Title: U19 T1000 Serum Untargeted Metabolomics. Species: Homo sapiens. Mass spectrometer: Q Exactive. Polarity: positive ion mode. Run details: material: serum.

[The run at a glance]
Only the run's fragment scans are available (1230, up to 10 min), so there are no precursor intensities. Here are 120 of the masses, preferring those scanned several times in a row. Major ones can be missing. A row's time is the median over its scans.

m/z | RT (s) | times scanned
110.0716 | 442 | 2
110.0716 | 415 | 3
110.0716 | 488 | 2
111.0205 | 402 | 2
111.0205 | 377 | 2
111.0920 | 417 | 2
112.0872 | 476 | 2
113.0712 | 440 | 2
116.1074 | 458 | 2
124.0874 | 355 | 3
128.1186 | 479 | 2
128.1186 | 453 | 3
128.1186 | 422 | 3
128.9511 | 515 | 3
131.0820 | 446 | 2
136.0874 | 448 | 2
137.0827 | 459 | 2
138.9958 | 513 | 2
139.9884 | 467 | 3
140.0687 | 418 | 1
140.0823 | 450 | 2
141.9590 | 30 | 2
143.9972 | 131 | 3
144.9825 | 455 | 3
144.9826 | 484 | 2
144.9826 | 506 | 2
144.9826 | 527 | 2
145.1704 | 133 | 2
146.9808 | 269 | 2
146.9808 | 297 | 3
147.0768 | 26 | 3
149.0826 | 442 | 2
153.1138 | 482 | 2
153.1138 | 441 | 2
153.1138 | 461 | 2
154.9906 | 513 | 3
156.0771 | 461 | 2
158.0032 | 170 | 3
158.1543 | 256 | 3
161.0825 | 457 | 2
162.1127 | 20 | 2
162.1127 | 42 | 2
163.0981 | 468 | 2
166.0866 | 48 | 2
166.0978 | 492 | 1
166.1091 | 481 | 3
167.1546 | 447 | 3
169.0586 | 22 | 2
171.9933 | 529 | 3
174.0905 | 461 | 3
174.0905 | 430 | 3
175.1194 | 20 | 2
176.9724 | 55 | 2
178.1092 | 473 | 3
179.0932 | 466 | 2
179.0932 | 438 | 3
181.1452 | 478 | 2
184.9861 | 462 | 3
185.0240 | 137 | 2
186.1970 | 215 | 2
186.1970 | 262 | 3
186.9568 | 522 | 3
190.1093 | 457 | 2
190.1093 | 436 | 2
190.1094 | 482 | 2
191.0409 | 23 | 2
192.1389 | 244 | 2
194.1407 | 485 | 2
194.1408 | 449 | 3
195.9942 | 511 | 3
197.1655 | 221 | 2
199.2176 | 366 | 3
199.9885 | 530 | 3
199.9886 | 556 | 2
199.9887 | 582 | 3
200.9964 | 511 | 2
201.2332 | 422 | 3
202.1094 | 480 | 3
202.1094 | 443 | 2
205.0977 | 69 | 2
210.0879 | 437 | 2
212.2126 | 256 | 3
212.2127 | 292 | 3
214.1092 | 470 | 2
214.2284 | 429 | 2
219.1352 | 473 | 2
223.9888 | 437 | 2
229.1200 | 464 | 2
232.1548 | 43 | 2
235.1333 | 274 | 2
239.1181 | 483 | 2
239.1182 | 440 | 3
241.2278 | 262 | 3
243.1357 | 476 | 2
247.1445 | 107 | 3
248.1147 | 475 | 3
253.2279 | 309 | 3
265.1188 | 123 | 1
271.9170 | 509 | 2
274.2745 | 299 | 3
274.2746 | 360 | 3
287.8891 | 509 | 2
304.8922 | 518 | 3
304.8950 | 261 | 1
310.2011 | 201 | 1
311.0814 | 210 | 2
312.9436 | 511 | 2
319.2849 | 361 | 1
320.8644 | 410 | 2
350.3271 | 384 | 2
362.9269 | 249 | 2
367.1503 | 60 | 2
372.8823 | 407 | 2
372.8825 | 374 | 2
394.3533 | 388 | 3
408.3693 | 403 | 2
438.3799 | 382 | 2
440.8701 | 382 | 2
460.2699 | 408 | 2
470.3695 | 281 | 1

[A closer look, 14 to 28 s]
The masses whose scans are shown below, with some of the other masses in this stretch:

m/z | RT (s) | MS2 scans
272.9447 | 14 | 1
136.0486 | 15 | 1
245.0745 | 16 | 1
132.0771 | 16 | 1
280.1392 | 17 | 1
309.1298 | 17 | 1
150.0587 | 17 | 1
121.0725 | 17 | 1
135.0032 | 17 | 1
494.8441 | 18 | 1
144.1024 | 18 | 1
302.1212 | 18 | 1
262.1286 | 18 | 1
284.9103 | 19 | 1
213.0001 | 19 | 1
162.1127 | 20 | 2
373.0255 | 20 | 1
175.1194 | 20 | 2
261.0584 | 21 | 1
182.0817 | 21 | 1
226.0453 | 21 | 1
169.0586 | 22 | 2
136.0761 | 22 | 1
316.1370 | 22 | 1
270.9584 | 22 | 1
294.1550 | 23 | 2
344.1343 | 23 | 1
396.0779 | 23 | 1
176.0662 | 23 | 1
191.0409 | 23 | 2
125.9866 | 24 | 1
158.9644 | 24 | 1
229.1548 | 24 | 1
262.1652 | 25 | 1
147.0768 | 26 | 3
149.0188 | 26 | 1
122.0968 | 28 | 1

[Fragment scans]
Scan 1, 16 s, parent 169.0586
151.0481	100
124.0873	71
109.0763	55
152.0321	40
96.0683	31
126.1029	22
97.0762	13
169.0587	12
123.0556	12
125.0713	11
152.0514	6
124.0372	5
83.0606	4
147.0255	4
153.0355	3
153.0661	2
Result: Best structure, with high confidence: Glutamine, NC(=O)CCC(N)C(=O)O (C5H10N2O3, [M+Na]+). Class: Carboxylic acids and derivatives.
Candidates for C5H10N2O3 [M+Na]+, with the chance of each:
Glutamine, NC(=O)CCC(N)C(=O)O, p=0.94
none of these, p=0.06
Assigned peaks:
169.0587 C5H10N2NaO3+ precursor
152.0321 C5H7NNaO3+ loss of NH3
151.0481 C5H8N2NaO2+ loss of H2O
124.0372 C4H7NNaO2+ loss of CH3NO

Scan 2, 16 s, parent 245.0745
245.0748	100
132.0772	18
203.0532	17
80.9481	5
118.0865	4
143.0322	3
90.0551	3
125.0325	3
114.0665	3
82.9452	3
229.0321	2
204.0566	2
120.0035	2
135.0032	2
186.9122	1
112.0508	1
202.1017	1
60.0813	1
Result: Tentative composition C7H14N2NaO6+.

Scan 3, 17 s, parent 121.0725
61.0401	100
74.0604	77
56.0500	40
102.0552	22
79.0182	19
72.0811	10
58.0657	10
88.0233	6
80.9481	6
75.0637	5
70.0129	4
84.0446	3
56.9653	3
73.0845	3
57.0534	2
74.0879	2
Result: Tentative composition C2H9N4O2+. This spectrum alone may not be enough to confirm it. Much of the strong signal is not assigned to this ion.

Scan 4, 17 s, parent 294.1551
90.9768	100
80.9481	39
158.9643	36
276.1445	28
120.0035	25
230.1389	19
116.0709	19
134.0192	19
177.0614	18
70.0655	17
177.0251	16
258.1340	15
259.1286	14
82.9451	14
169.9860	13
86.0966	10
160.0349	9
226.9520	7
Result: Likely formula C12H23NO7 ([M+H]+, ion C12H24NO7+). Much of the strong signal is not assigned to this ion.

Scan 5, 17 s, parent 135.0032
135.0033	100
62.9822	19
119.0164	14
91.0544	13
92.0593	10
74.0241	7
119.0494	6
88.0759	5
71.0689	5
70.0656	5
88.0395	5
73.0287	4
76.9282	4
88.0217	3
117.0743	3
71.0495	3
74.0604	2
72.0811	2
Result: Unassigned.

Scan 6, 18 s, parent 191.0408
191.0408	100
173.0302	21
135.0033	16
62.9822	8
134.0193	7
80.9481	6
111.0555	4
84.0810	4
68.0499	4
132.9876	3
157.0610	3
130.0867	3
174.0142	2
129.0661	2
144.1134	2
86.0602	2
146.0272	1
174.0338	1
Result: Comes out with scan 1, and the two masses fit one molecule, C5H10N2O3, as [M+Na]+ there and [M+2Na-H]+ here. Without that clue: Neutral losses: NH3 to 174.0142, H2O to 173.0302.

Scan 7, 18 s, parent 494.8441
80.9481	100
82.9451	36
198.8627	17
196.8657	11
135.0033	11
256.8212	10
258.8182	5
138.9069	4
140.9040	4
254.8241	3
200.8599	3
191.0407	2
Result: Reads as inorganic or metal-containing ion.

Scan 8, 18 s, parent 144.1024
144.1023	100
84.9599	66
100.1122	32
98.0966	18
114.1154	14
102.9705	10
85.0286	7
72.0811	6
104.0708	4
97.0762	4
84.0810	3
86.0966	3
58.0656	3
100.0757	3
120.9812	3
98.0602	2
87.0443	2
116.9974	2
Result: Ion formula C7H14NO2+; adduct and structure open.

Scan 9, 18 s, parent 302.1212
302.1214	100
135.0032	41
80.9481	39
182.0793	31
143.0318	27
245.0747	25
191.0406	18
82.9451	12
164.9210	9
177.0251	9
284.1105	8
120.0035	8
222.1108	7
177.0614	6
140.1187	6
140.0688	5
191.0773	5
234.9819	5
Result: Ion formula C11H21NNaO7+; adduct and structure open.

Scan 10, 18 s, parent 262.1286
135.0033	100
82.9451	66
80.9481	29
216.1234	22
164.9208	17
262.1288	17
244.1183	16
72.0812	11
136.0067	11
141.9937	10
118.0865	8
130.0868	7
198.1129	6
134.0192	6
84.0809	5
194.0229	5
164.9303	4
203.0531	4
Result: Tentative composition C11H20NO6+. This ion alone may not settle the call. Much of the strong signal is not assigned to this ion.

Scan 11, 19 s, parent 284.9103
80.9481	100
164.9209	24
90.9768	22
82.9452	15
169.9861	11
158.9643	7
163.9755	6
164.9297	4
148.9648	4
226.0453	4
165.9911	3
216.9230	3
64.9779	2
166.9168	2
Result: Reads as inorganic or metal-containing ion.

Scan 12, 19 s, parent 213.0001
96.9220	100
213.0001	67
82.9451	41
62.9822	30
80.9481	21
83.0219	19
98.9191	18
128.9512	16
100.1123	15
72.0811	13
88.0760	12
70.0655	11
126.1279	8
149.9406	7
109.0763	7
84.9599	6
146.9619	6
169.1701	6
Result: Reads as inorganic or metal-containing ion.

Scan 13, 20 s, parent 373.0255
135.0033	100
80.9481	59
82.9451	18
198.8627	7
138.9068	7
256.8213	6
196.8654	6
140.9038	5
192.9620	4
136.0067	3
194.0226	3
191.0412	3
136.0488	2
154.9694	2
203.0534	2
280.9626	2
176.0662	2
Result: Reads as inorganic or metal-containing ion.

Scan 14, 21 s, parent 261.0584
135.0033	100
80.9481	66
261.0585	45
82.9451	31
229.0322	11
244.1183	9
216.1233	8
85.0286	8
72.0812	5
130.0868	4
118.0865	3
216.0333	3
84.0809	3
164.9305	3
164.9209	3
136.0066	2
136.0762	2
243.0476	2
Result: Tentative composition C8H14NaO8+. Much of the strong signal is not assigned to this ion.

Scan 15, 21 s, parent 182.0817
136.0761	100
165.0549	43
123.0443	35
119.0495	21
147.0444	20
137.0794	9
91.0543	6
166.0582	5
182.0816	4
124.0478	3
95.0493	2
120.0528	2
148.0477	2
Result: Neutral formula C9H11NO3 ([M+H]+); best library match Tyrosine, SMILES NC(Cc1ccc(O)cc1)C(=O)O.
Assigned peaks:
182.0816 C9H12NO3+ precursor
165.0549 C9H9O3+ loss of NH3
147.0444 C9H7O2+ loss of H2O + NH3
136.0761 C8H10NO+ loss of CH2O2
123.0443 C7H7O2+ loss of C2H5NO
119.0495 C8H7O+ loss of CH5NO2
95.0493 C6H7O+ loss of C3H5NO2
91.0543 C7H7+ loss of C2H5NO3

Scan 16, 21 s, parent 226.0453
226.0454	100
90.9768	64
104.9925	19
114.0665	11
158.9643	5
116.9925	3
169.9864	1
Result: Comes out with scan 15, and the two masses fit one molecule, C9H11NO3, as [M+H]+ there and [M+2Na-H]+ here. Without that clue: Reads as inorganic or metal-containing ion.

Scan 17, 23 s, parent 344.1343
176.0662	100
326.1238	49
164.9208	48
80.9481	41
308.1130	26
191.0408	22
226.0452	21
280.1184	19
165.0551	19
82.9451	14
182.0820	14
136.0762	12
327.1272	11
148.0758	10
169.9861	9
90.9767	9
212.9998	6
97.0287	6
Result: Ion formula C15H22NO8+; adduct and structure open.

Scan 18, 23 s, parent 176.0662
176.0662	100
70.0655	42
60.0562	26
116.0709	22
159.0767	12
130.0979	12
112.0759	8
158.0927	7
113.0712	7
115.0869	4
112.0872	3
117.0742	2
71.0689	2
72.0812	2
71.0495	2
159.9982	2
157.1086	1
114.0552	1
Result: Tentative composition C5H10N3O4+. May be an in-source fragment.
Assigned peaks:
176.0662 C5H10N3O4+ precursor
72.0812 C4H10N+ loss of CN2O4
71.0495 C4H7O+ loss of CH3N3O3
70.0655 C4H8N+ loss of CH2N2O4

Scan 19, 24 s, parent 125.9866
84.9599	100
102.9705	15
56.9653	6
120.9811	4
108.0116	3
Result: Likely calcium adduct ion: CaC3H4NO2+.

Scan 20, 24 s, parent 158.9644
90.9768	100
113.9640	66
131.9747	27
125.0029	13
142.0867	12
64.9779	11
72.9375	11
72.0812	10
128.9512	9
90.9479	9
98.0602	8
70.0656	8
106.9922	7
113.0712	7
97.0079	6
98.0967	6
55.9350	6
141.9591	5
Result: Reads as salt cluster ion.

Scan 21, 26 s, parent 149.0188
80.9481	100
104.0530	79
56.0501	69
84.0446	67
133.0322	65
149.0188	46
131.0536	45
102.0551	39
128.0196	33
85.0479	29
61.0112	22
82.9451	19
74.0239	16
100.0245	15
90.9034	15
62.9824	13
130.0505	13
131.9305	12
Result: Low-mass fragments fit 74.0239 C2H4NO2+.

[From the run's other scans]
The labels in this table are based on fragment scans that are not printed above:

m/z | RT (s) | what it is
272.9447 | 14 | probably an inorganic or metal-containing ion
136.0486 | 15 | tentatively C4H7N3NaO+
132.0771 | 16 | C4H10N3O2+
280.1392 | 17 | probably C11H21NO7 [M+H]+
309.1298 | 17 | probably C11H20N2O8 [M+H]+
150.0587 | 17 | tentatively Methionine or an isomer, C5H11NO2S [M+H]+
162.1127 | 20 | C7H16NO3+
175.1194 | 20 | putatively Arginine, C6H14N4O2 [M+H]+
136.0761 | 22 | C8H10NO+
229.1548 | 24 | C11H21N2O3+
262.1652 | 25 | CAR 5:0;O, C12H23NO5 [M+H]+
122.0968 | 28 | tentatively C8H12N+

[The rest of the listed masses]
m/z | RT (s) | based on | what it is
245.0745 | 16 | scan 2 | tentatively C7H14N2NaO6+
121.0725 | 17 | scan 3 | tentatively C2H9N4O2+ (the spectrum may be mixed)
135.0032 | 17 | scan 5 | unknown
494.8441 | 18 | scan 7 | probably an inorganic or metal-containing ion
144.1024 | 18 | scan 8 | probably C7H14NO2+
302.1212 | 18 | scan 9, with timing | probably [M+Na]+ of the molecule that gives 280.1392 (C11H21NO7)
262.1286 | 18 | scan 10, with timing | probably [M+H-H2O]+ of the molecule that gives 280.1392 (C11H21NO7)
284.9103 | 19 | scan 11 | probably an inorganic or metal-containing ion
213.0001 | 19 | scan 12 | probably an inorganic or metal-containing ion
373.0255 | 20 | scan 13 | probably an inorganic or metal-containing ion
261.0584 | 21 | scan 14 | tentatively C8H14NaO8+ (the spectrum may be mixed)
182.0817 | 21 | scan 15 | putatively Tyrosine, C9H11NO3 [M+H]+
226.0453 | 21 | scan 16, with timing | probably [M+2Na-H]+ of the molecule that gives 182.0817 (putatively Tyrosine)
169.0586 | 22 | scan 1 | Glutamine, C5H10N2O3 [M+Na]+
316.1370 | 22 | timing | probably [M+Na]+ of the molecule that gives 294.1550 (C12H23NO7)
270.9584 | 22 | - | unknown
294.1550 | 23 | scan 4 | probably C12H23NO7 [M+H]+ (the spectrum may be mixed)
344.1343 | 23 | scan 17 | probably C15H22NO8+
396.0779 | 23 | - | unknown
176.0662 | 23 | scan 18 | tentatively C5H10N3O4+
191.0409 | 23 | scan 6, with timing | probably [M+2Na-H]+ of the molecule that gives 169.0586 (Glutamine)
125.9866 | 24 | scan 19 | probably a calcium adduct ion
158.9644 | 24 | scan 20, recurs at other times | probably a salt cluster ion (perhaps background, or a peak's tail)
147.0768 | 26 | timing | probably [M+H]+ of the molecule that gives 169.0586 (Glutamine)
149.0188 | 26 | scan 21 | unknown

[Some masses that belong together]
- At 17 s, 3 masses probably come from one molecule, C11H21NO7: 280.1392 [M+H]+, 302.1212 [M+Na]+ and 262.1286 [M+H-H2O]+.
- At 21 s, 2 masses probably come from one molecule, putatively Tyrosine (C9H11NO3): 182.0817 [M+H]+ and 226.0453 [M+2Na-H]+.
- At 22 s, 3 masses probably come from one molecule, Glutamine (C5H10N2O3): 169.0586 [M+Na]+, 147.0768 [M+H]+ and 191.0409 [M+2Na-H]+.
- At 23 s, 2 masses probably come from one molecule, C12H23NO7: 294.1550 [M+H]+ and 316.1370 [M+Na]+.